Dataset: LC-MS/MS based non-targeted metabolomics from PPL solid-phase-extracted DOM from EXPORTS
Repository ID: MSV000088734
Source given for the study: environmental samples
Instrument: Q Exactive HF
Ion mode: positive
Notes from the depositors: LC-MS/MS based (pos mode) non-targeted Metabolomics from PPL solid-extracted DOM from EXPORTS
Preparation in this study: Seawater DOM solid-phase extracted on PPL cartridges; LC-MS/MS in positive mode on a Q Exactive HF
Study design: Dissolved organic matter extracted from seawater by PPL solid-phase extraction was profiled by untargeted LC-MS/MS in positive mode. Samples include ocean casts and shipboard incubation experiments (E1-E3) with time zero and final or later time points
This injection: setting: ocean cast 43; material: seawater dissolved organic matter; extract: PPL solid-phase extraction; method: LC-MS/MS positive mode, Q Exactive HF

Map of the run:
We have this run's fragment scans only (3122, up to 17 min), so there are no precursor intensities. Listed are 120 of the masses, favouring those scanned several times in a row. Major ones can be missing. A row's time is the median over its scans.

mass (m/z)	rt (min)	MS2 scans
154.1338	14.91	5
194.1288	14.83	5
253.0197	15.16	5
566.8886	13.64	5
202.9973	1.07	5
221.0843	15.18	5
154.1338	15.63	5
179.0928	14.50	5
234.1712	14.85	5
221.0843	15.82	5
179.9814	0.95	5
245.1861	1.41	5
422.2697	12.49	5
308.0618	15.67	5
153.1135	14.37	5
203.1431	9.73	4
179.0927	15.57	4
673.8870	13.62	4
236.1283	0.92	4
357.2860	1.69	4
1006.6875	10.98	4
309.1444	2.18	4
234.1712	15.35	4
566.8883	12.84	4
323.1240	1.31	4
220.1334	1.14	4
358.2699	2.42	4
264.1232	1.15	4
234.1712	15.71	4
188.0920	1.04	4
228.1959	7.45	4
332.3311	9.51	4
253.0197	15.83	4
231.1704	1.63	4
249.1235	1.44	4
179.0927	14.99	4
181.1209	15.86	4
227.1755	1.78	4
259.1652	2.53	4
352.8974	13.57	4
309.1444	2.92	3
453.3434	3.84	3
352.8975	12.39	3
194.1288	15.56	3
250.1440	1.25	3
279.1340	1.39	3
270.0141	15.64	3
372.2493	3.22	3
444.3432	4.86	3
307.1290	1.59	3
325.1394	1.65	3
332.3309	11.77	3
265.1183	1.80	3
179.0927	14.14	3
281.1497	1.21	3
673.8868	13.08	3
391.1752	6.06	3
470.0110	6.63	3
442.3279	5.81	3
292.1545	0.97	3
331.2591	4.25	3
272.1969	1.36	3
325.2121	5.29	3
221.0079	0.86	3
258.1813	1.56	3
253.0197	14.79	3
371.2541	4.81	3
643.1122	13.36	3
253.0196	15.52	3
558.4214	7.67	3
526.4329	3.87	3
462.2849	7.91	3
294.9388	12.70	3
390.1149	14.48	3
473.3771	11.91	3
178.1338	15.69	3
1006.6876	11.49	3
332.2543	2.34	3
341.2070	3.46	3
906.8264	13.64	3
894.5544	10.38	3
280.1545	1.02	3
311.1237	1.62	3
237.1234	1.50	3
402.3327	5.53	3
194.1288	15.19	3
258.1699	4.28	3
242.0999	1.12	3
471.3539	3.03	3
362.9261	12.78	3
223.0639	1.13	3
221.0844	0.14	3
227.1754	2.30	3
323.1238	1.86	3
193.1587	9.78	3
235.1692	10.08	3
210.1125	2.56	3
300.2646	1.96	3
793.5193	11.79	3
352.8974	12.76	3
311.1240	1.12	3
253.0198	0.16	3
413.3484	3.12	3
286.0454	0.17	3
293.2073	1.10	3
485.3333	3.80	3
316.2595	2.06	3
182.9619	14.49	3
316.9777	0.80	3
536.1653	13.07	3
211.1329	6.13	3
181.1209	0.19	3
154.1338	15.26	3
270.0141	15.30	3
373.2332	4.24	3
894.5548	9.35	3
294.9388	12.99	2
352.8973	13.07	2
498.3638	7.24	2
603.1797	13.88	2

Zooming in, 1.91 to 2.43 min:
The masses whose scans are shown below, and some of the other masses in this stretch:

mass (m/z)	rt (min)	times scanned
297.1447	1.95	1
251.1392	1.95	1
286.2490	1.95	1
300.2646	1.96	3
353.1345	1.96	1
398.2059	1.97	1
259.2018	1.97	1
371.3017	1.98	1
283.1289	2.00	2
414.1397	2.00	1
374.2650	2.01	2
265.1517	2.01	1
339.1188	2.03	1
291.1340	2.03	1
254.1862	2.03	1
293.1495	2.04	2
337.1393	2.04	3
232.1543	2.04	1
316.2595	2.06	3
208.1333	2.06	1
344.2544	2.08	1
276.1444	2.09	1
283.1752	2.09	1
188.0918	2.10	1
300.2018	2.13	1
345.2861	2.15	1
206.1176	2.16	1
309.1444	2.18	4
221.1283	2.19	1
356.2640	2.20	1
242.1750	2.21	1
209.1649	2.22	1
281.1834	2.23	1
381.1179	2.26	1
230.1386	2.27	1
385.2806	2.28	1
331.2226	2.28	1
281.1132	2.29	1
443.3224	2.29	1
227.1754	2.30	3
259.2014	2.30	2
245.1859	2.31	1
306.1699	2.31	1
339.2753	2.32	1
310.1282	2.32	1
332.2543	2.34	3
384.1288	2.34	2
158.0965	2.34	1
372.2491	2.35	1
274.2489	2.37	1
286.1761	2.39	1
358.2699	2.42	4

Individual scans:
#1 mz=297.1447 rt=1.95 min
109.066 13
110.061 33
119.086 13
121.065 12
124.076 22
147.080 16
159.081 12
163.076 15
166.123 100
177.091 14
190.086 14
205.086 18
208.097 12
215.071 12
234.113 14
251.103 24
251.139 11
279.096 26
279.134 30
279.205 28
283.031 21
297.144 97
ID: Ion formula probably C14H21N2O5+.

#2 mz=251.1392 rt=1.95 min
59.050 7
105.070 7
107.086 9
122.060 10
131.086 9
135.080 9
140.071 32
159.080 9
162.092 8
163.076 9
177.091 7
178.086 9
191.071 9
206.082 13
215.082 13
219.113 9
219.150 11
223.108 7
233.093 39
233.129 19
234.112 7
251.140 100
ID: Ion formula C13H19N2O3+; adduct and structure open.

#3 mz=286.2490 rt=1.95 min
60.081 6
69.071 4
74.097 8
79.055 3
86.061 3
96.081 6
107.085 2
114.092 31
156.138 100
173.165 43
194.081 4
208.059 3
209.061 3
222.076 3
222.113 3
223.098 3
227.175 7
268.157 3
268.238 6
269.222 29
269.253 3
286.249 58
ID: Ion C15H32N3O2+, likely [M+H]+ of C15H31N3O2; structure open.

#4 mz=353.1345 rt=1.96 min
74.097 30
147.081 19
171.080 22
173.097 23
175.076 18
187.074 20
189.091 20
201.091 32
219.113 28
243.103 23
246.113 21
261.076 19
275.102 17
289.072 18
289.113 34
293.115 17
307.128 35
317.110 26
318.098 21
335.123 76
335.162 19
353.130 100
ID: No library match. No formula scored well. Losses from the precursor: H2O + NH3 to 318.098, C2H4O2 to 293.115. Fragments with one fitting formula: 74.097 C4H12N+.

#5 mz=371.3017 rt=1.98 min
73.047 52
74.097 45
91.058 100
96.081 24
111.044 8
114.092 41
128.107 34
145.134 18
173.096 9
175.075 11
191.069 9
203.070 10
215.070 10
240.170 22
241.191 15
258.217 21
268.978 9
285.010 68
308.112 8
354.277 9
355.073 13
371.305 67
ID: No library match. No formula scored well. Fragments with one fitting formula: 145.134 C7H17N2O+, 128.107 C7H14NO+, 114.092 C6H12NO+, 96.081 C6H10N+, 74.097 C4H12N+.

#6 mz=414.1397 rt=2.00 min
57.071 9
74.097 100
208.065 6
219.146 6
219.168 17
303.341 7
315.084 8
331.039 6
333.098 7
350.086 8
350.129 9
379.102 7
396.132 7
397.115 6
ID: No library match. Formula candidates: C19H23ClF2N3O3+ 0.54; C18H23F2N3O4P+ 0.46. If right, neutral C19H22ClF2N3O3, [M+H]+. Fragments with one fitting formula: 74.097 C4H12N+.

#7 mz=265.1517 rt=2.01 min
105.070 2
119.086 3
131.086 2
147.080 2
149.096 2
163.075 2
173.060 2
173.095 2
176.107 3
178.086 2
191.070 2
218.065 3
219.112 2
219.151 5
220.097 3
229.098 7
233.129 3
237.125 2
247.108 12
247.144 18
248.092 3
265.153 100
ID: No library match. No formula scored well.

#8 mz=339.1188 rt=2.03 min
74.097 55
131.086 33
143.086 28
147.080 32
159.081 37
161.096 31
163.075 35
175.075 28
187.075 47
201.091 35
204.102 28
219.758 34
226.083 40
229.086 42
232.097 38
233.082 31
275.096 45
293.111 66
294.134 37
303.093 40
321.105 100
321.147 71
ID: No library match. No formula scored well. Fragments with one fitting formula: 161.096 C11H13O+, 159.081 C11H11O+, 143.086 C11H11+, 131.086 C10H11+, 74.097 C4H12N+.

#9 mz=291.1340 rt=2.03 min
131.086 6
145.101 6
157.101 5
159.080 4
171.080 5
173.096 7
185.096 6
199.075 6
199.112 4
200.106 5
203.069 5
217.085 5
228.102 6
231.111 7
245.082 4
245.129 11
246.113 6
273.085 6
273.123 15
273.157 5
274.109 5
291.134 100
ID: Ion formula C15H19N2O4+; adduct and structure open.

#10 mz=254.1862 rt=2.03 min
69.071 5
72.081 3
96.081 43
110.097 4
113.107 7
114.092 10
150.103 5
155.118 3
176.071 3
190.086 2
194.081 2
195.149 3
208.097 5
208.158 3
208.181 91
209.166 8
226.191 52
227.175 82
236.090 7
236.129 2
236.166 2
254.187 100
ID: Ion formula C13H24N3O2+; adduct and structure open.

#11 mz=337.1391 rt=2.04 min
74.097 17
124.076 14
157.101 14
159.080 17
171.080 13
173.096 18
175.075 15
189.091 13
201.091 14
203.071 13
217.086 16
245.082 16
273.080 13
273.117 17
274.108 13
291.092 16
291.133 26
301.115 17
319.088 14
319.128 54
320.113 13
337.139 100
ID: Ion C16H21N2O6+, likely [M+H]+ of C16H20N2O6; structure open. A better scan would help confirm this.

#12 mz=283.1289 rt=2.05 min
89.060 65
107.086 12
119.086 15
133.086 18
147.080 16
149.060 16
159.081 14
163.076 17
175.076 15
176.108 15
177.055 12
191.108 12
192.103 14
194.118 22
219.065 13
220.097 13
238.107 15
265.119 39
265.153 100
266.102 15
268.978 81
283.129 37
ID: Ion formula probably C13H19N2O5+.

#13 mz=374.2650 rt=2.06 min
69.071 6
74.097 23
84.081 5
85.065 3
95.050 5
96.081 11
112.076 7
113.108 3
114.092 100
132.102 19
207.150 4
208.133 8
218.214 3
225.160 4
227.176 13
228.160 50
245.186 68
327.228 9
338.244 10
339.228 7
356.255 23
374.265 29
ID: Ion C18H36N3O5+, likely [M+H]+ of C18H35N3O5; structure open.

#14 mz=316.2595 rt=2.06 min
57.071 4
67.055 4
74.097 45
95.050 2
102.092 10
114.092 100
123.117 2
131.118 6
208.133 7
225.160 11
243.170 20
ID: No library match. Formula candidates: C16H34N3O3+ 0.79. If right, neutral C16H33N3O3, [M+H]+. Fragments with one fitting formula: 131.118 C6H15N2O+, 114.092 C6H12NO+, 102.092 C5H12NO+, 74.097 C4H12N+.

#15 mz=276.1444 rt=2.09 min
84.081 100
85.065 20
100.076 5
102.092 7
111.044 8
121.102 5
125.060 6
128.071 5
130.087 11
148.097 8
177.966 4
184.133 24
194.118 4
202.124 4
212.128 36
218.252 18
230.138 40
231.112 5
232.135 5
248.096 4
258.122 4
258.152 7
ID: Ion C12H22NO6+, likely [M+H]+ of C12H21NO6; structure open.

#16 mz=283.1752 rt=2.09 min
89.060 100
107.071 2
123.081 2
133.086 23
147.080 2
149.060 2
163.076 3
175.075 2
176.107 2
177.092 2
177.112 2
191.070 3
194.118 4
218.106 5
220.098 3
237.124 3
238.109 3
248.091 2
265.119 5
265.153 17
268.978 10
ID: [M+H]+ of C12H26O7; best candidate, uncertain: Hexaethylene glycol, OCCOCCOCCOCCOCCOCCO. A better scan would help confirm this.
Ranked candidates for C12H26O7 [M+H]+:
- 0.55 Hexaethylene glycol, OCCOCCOCCOCCOCCOCCO
- 0.04 COC(COCCOCCOCCOCCO)OC
- 0.03 COCC(OC)OCCOCCOC(COC)OC
- 0.38 something else

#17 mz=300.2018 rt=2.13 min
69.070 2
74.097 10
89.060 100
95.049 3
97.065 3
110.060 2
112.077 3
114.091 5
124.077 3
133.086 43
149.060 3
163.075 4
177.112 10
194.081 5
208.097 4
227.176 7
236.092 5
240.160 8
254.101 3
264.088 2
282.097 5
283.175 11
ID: Comes out with scan 16, and together they fit one molecule, C12H26O7, as [M+H]+ there and [M+NH4]+ here. [M+NH4]+ of C12H26O7: Hexaethylene glycol, OCCOCCOCCOCCOCCOCCO. Class: Organooxygen compounds.
Ranked candidates for C12H26O7 [M+NH4]+:
- 0.90 Hexaethylene glycol, OCCOCCOCCOCCOCCOCCO
- 0.10 something else

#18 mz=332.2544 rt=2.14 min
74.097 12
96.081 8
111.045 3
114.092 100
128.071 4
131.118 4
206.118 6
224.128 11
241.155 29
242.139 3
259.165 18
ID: Ion formula probably C16H34N3O4+.

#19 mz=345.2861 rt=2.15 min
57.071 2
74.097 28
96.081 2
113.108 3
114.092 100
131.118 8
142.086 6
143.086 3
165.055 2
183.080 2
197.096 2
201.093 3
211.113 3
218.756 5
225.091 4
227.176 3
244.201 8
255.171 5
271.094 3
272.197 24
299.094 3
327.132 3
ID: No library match. Formula candidates: C17H37N4O3+ 0.17. Fragments with one fitting formula: 142.086 C7H12NO2+, 114.092 C6H12NO+, 74.097 C4H12N+.

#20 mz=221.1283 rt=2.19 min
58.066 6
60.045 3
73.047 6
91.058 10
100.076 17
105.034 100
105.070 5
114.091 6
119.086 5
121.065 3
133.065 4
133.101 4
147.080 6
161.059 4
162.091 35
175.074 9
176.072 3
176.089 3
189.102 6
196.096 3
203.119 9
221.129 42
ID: Ion C12H17N2O2+, likely [M+H]+ of C12H16N2O2; structure open. Class: Benzene and substituted derivatives.

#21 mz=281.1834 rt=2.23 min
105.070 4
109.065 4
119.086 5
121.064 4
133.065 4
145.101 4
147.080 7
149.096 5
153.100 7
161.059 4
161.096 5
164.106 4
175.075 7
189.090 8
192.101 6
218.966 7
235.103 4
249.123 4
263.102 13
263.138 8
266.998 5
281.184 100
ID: Ion formula C13H26N2NaO3+; adduct and structure open. Another ion of the same compound would help confirm this.

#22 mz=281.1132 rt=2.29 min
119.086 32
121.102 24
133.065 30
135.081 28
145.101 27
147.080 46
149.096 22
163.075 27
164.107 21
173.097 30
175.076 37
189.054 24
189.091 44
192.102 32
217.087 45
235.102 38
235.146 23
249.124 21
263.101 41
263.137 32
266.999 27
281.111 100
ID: Ion formula probably C13H17N2O5+.

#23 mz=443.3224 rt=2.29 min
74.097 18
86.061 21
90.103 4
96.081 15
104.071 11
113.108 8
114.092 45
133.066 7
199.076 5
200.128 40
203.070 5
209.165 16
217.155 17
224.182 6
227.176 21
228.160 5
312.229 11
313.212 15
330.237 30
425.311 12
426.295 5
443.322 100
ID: Ion C22H43N4O5+, likely [M+H]+ of C22H42N4O5; structure open. Class: Carboxylic acids and derivatives.
Ranked candidates for C22H42N4O5 [M+H]+:
- 0.21 NCCCCCC(=O)NCCCCCC(=O)NCCCCCC(=O)NCCCC(=O)O (in silico)
- 0.79 something else

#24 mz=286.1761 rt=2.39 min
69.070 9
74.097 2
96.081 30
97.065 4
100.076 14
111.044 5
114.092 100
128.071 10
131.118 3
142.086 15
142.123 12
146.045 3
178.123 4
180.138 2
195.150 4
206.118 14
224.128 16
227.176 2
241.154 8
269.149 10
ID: Ion formula C13H24N3O4+; adduct and structure open.

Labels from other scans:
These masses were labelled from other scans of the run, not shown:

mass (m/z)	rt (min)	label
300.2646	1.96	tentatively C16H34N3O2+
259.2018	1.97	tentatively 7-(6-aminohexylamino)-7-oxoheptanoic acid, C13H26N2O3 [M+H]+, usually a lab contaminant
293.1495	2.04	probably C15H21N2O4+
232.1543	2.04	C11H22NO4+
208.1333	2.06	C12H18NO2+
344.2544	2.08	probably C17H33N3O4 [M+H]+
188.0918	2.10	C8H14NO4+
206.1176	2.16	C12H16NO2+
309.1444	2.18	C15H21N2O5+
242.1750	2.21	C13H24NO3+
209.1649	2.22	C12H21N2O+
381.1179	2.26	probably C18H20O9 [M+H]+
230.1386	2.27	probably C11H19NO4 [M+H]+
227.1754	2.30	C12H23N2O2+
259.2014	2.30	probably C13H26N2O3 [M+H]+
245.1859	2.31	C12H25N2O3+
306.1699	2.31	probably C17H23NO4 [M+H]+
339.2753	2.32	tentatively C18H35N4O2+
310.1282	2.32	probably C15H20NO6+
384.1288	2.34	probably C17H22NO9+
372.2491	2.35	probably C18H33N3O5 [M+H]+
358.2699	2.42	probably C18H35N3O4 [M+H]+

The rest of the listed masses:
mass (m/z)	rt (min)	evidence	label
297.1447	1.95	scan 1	tentatively C14H21N2O5+
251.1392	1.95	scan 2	C13H19N2O3+
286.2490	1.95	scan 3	probably C15H31N3O2 [M+H]+
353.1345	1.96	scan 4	unlabelled
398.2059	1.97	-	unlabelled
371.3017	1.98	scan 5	unlabelled
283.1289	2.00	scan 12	tentatively C13H19N2O5+
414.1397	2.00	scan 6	unlabelled
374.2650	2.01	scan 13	probably C18H35N3O5 [M+H]+
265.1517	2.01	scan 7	unlabelled
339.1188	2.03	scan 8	unlabelled
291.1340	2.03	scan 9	C15H19N2O4+
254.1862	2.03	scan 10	C13H24N3O2+
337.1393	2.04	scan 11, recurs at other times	probably C16H20N2O6 [M+H]+ (perhaps background, or a peak's tail)
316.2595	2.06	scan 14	unlabelled
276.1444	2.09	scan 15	probably C12H21NO6 [M+H]+
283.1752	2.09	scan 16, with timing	probably [M+H]+ of the molecule that gives 300.2018 (Hexaethylene glycol), usually a lab contaminant
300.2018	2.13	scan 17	Hexaethylene glycol, C12H26O7 [M+NH4]+, usually a lab contaminant
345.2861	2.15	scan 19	unlabelled
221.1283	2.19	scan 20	probably C12H16N2O2 [M+H]+
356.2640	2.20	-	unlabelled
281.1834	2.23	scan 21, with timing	probably [M+Na]+ of the molecule that gives 259.2014 (C13H26N2O3)
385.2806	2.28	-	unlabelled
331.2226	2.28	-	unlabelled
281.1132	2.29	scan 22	tentatively C13H17N2O5+
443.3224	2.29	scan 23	probably C22H42N4O5 [M+H]+
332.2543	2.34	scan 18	tentatively C16H34N3O4+
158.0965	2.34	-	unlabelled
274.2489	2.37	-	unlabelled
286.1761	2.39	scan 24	C13H24N3O4+

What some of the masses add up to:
- At 2.13 min, 2 masses probably come from one molecule, Hexaethylene glycol (C12H26O7), usually a lab contaminant: 300.2018 [M+NH4]+ and 283.1752 [M+H]+.
- At 2.30 min, 2 masses probably come from one molecule, C13H26N2O3: 259.2014 [M+H]+ and 281.1834 [M+Na]+.